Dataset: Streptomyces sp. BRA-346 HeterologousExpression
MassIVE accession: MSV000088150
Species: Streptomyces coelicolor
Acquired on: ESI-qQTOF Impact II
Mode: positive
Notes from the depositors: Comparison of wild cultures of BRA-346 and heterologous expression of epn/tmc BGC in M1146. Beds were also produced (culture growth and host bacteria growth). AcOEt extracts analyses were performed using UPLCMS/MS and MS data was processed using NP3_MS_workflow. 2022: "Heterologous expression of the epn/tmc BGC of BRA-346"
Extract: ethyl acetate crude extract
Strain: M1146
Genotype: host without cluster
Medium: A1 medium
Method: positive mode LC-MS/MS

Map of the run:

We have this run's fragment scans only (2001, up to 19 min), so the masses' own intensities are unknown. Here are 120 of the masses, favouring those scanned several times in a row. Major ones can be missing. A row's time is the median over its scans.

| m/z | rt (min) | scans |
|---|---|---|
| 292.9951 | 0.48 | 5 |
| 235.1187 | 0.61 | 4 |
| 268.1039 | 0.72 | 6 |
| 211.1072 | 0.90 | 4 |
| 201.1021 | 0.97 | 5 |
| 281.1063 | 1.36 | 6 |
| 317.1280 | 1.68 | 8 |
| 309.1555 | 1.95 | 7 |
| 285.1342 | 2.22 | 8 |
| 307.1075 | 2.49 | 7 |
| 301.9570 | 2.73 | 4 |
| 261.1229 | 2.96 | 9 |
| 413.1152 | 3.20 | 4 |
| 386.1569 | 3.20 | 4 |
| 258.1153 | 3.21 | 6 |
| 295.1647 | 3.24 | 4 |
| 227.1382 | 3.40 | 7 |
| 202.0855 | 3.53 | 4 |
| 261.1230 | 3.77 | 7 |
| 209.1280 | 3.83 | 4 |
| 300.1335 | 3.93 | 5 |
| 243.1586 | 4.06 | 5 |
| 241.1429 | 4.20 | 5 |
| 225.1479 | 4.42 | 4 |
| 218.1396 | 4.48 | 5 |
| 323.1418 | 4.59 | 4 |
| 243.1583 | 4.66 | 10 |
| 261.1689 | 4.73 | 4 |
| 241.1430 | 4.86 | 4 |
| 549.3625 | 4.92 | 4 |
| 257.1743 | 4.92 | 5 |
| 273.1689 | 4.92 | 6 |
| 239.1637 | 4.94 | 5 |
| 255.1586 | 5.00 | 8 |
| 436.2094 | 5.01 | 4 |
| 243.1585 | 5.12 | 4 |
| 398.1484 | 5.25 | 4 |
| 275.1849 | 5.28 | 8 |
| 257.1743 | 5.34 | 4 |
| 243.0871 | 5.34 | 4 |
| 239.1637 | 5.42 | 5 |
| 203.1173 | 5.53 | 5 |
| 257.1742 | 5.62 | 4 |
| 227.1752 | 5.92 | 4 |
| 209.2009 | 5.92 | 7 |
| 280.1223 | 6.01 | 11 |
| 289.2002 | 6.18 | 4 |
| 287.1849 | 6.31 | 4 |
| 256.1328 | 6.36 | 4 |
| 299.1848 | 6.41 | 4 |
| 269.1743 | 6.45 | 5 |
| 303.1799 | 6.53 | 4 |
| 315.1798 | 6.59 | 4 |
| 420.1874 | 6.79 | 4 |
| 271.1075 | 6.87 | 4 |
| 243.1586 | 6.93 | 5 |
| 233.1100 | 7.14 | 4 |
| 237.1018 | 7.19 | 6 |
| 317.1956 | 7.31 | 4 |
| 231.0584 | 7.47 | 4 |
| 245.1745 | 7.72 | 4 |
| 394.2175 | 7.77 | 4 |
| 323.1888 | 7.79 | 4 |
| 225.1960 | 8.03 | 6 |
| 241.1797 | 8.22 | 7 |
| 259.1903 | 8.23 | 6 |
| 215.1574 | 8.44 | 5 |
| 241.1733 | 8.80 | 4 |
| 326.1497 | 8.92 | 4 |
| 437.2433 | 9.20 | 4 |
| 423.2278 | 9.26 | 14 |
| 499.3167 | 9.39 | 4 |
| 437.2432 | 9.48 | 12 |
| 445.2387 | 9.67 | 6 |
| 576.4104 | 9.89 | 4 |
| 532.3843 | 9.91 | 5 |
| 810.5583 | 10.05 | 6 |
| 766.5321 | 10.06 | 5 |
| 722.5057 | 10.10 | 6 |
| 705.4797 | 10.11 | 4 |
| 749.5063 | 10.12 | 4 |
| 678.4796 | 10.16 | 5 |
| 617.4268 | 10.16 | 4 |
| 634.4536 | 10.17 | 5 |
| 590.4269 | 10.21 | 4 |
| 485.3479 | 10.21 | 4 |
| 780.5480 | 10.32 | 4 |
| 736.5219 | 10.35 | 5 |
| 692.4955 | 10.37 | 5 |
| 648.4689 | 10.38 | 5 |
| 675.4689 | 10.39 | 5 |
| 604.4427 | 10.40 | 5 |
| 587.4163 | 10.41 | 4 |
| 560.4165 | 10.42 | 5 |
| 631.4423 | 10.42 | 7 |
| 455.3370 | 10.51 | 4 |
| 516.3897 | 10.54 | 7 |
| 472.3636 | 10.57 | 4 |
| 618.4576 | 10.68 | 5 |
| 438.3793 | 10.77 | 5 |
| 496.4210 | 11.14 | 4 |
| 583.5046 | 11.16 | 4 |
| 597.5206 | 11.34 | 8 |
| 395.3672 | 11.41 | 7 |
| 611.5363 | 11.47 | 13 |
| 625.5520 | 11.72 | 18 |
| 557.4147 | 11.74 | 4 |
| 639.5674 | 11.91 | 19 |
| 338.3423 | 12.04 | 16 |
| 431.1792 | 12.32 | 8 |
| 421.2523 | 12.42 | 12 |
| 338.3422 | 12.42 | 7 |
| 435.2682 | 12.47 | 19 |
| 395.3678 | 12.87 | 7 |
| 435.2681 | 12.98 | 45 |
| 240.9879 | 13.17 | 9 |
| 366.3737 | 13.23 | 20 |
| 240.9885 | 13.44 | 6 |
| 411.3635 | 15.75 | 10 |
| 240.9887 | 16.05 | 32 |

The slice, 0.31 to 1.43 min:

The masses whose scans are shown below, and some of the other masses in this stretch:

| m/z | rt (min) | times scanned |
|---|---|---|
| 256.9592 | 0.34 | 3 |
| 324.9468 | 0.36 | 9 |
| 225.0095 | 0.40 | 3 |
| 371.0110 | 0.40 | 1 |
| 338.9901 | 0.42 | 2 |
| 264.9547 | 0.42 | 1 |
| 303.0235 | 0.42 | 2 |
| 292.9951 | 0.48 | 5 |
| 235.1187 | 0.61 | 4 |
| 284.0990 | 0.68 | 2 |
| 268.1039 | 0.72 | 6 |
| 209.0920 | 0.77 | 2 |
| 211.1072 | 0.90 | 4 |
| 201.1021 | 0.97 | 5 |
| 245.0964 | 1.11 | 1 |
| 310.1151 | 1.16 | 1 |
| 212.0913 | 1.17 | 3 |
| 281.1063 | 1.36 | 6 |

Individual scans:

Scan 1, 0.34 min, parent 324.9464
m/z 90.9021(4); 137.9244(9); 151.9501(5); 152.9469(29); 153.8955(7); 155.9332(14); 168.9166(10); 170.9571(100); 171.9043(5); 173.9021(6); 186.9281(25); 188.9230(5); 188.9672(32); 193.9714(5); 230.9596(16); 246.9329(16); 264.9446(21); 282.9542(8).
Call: Reads as inorganic or metal-containing ion. (p = 0.80)

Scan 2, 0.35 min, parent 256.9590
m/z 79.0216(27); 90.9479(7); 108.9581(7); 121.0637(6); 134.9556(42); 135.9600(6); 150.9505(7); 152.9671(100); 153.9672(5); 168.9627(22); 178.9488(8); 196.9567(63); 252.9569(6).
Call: Reads as inorganic or metal-containing ion. (p = 0.80)

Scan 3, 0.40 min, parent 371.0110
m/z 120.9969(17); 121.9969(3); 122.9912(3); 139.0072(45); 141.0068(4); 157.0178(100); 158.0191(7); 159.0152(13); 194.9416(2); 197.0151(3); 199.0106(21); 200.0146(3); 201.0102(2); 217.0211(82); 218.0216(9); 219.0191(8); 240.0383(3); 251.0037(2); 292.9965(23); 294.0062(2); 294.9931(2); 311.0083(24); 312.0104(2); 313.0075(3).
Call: Formula candidates: C12H11N4O6S2+ 0.47. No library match.

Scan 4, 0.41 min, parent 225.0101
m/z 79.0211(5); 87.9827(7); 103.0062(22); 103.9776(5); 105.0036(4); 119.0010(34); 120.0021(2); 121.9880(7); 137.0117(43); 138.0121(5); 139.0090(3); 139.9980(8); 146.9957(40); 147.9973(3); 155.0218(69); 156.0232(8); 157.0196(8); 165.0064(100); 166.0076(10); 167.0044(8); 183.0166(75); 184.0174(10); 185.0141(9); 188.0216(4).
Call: C7H10KN2O2S+; most likely C7H10N2O2S as [M+K]+. No structure assigned. (p = 0.85).
Peaks: 79.0211 = C2H7OS+; 119.0010 = C4H4KN2+; 137.0117 = C4H6KN2O+; 146.9957 = C5H4KN2O+; 155.0218 = C4H8KN2O2+; 165.0064 = C5H6KN2O2+; 167.0044 = C5H8KN2S+

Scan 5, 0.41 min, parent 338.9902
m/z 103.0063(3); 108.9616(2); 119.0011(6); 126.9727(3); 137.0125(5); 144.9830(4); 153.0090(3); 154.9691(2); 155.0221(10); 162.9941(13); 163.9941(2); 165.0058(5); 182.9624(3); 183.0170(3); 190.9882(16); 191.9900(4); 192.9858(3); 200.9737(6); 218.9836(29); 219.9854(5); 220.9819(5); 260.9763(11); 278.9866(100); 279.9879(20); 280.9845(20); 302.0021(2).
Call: Reads as inorganic or metal-containing ion. (p = 0.80)

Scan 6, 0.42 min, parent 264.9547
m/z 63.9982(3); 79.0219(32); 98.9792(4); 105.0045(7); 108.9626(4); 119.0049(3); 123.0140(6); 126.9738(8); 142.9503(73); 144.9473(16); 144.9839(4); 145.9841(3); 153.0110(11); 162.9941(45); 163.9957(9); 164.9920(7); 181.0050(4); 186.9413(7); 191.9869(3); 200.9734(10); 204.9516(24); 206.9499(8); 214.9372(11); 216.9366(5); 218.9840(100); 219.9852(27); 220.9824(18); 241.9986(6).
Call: Reads as inorganic or metal-containing ion. (p = 0.80)

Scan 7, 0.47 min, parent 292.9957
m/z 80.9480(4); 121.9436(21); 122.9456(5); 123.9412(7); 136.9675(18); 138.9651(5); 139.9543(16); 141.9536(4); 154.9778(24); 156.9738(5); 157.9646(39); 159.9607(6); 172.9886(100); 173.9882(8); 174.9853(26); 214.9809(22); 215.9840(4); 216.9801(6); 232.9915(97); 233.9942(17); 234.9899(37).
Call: Reads as inorganic or metal-containing ion. (p = 0.80)

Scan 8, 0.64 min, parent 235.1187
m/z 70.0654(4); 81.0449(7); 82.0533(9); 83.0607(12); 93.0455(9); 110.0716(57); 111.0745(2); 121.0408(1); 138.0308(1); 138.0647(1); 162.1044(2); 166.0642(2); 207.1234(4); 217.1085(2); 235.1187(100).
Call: [M+H]+, C11H14N4O2, O=C1NC(Cc2cnc[nH]2)C(=O)N2CCCC12, Cyclo(his-pro) [level 2].
Peaks: 70.0654 = C4H8N+ pyrrolinium (proline/pyrrolidine immonium); 81.0449 = C4H5N2+ from *Cc1cnc[nH]1; 83.0607 = C4H7N2+ from *Cc1cnc[nH]1; 93.0455 = C5H5N2+; 110.0716 = C5H8N3+ histidine immonium; 207.1234 = C10H15N4O+; 217.1085 = C11H13N4O+; 235.1187 = C11H15N4O2+ precursor

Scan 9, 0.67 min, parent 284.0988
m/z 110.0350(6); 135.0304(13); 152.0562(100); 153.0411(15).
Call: C10H14N5O5+; most likely C10H13N5O5 as [M+H]+. No structure assigned. (p = 1.00). Class: Purine nucleosides.
Peaks: 110.0350 = C4H4N3O+; 135.0304 = C5H3N4O+; 152.0562 = C5H6N5O+; 153.0411 = C5H5N4O2+
Chance of each structure for C10H13N5O5 [M+H]+: Guanosine, Nc1nc2c(ncn2C2OC(CO)C(O)C2O)c(=O)[nH]1 (43%); not listed (57%)

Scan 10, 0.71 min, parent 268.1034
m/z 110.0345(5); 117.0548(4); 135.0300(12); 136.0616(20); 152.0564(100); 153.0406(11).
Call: Neutral formula C10H13N5O4 ([M+H]+); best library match 2'-Deoxyguanosine, SMILES Nc1nc2c(ncn2C2CC(O)C(CO)O2)c(=O)[nH]1.
Peaks: 110.0345 = C4H4N3O+; 117.0548 = C5H9O3+ from *C1CC(O)C(CO)O1; 135.0300 = C5H3N4O+; 152.0564 = C5H6N5O+ protonated guanine; 153.0406 = C5H5N4O2+

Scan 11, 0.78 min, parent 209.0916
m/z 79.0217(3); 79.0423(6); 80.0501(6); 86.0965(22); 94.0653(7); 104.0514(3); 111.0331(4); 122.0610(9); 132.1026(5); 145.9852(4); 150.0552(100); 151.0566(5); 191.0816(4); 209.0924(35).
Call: C10H13N2O3+; most likely C10H12N2O3 as [M+H]+. No structure assigned. (p = 0.71).
Peaks: 80.0501 = C5H6N+; 94.0653 = C6H8N+; 122.0610 = C7H8NO+; 150.0552 = C8H8NO2+; 191.0816 = C10H11N2O2+; 209.0924 = C10H13N2O3+ precursor

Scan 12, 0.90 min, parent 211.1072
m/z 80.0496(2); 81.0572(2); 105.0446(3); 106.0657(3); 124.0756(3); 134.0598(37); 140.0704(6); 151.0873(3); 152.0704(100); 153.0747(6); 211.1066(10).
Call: Tentatively CC(=O)NCc1c(CO)cnc(C)c1O (C10H14N2O3, [M+H]+). (p = 0.65). Class: Pyridines and derivatives.
Peaks: 134.0598 = C8H8NO+; 140.0704 = C7H10NO2+; 152.0704 = C8H10NO2+; 211.1066 = C10H15N2O3+ precursor
Chance of each structure for C10H14N2O3 [M+H]+: CC(=O)NCc1c(CO)cnc(C)c1O (65%); CC(=O)NCc1c(C)cc(C)n(O)c1=O (4%); CC(=O)OCc1cnc(C)c(O)c1CN (4%); not listed (27%)

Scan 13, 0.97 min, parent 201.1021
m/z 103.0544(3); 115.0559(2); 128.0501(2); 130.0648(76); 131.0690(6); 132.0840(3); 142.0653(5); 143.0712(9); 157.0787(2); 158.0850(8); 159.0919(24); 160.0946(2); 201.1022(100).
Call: Tentatively N-(quinolin-4-ylmethyl)acetamide, CC(=O)NCc1ccnc2ccccc12 (C12H12N2O, [M+H]+). (p = 0.69). Class: Quinolines and derivatives.
Peaks: 130.0648 = C9H8N+; 142.0653 = C10H8N+; 159.0919 = C10H11N2+; 201.1022 = C12H13N2O+ precursor
Chance of each structure for C12H12N2O [M+H]+: N-(quinolin-4-ylmethyl)acetamide, CC(=O)NCc1ccnc2ccccc12 (69%); not listed (31%)

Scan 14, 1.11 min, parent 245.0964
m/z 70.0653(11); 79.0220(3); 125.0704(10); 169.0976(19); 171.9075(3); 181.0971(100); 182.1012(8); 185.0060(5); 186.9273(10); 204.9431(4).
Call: Tentative composition C10H17N2O3S+. This scan alone may not settle the call. (p = 0.57).
Peaks: 70.0653 = C4H8N+; 125.0704 = C6H9N2O+; 169.0976 = C8H13N2O2+; 181.0971 = C9H13N2O2+
Chance of each structure for C10H16N2O3S [M+H]+: Cyclo(L-Pro-OMet), C[S+]([O-])CCC1NC(=O)C2CCCN2C1=O (34%); not listed (66%)

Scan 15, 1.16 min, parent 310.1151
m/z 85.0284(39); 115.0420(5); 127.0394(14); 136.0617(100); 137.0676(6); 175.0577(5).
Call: C12H16N5O5+; most likely C12H15N5O5 as [M+H]+. No structure assigned. (p = 0.99). Class: Purine nucleosides.
Peaks: 85.0284 = C4H5O2+; 127.0394 = C6H7O3+; 136.0617 = C5H6N5+
Chance of each structure for C12H15N5O5 [M+H]+: CC(=O)OC1C(O)C(CO)OC1n1cnc2c(N)ncnc21 (24%); CC(=O)OC1C(CO)OC(n2cnc3c(N)ncnc32)C1O (16%); not listed (60%)

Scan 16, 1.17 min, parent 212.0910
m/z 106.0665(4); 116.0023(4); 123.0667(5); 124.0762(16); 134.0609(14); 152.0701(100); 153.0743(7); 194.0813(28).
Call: C10H14NO4+; most likely C10H13NO4 as [M+H]+. No structure assigned. (p = 0.96).
Peaks: 124.0762 = C7H10NO+; 134.0609 = C8H8NO+; 152.0701 = C8H10NO2+; 194.0813 = C10H12NO3+
Chance of each structure for C10H13NO4 [M+H]+: CC(=O)OCc1c(CO)cnc(C)c1O (8%); CC(=O)OCc1cnc(C)c(O)c1CO (in silico) (3%); not listed (89%)

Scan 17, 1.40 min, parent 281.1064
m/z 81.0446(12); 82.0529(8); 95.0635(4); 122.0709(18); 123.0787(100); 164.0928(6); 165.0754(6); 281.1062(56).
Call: Tentatively Cc1ncc(Cn2c(C)c(CCO)sc2=O)c(N)n1 (C12H16N4O2S, [M+H]+). (p = 0.66).
Peaks: 81.0446 = C4H5N2+; 122.0709 = C6H8N3+; 123.0787 = C6H9N3+•; 281.1062 = C12H17N4O2S+ precursor
Chance of each structure for C12H16N4O2S [M+H]+: Cc1ncc(Cn2c(C)c(CCO)sc2=O)c(N)n1 (66%); not listed (34%)

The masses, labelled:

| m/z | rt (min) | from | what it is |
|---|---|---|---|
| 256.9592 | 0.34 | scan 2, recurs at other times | probably an inorganic or metal-containing ion (perhaps background, or a peak's tail) |
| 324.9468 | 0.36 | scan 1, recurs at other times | probably an inorganic or metal-containing ion (perhaps background, or a peak's tail) |
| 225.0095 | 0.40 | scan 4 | probably C7H10N2O2S [M+K]+ |
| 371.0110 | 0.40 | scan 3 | not assigned |
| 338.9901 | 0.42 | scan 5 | probably an inorganic or metal-containing ion |
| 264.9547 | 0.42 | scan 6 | probably an inorganic or metal-containing ion |
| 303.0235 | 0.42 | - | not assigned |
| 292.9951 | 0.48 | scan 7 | probably an inorganic or metal-containing ion |
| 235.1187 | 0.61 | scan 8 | putatively Cyclo(his-pro), C11H14N4O2 [M+H]+ |
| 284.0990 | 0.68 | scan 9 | probably C10H13N5O5 [M+H]+ |
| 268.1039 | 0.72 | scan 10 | putatively 2'-Deoxyguanosine, C10H13N5O4 [M+H]+ |
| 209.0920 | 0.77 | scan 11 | probably C10H12N2O3 [M+H]+ |
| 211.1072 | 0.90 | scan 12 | tentatively CC(=O)NCc1c(CO)cnc(C)c1O, C10H14N2O3 [M+H]+ |
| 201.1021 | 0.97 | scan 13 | tentatively N-(quinolin-4-ylmethyl)acetamide, C12H12N2O [M+H]+ |
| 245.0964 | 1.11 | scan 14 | tentatively C10H17N2O3S+ |
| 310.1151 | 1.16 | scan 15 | probably C12H15N5O5 [M+H]+ |
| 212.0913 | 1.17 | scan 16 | probably C10H13NO4 [M+H]+ |
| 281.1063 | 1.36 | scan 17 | tentatively Cc1ncc(Cn2c(C)c(CCO)sc2=O)c(N)n1, C12H16N4O2S [M+H]+ |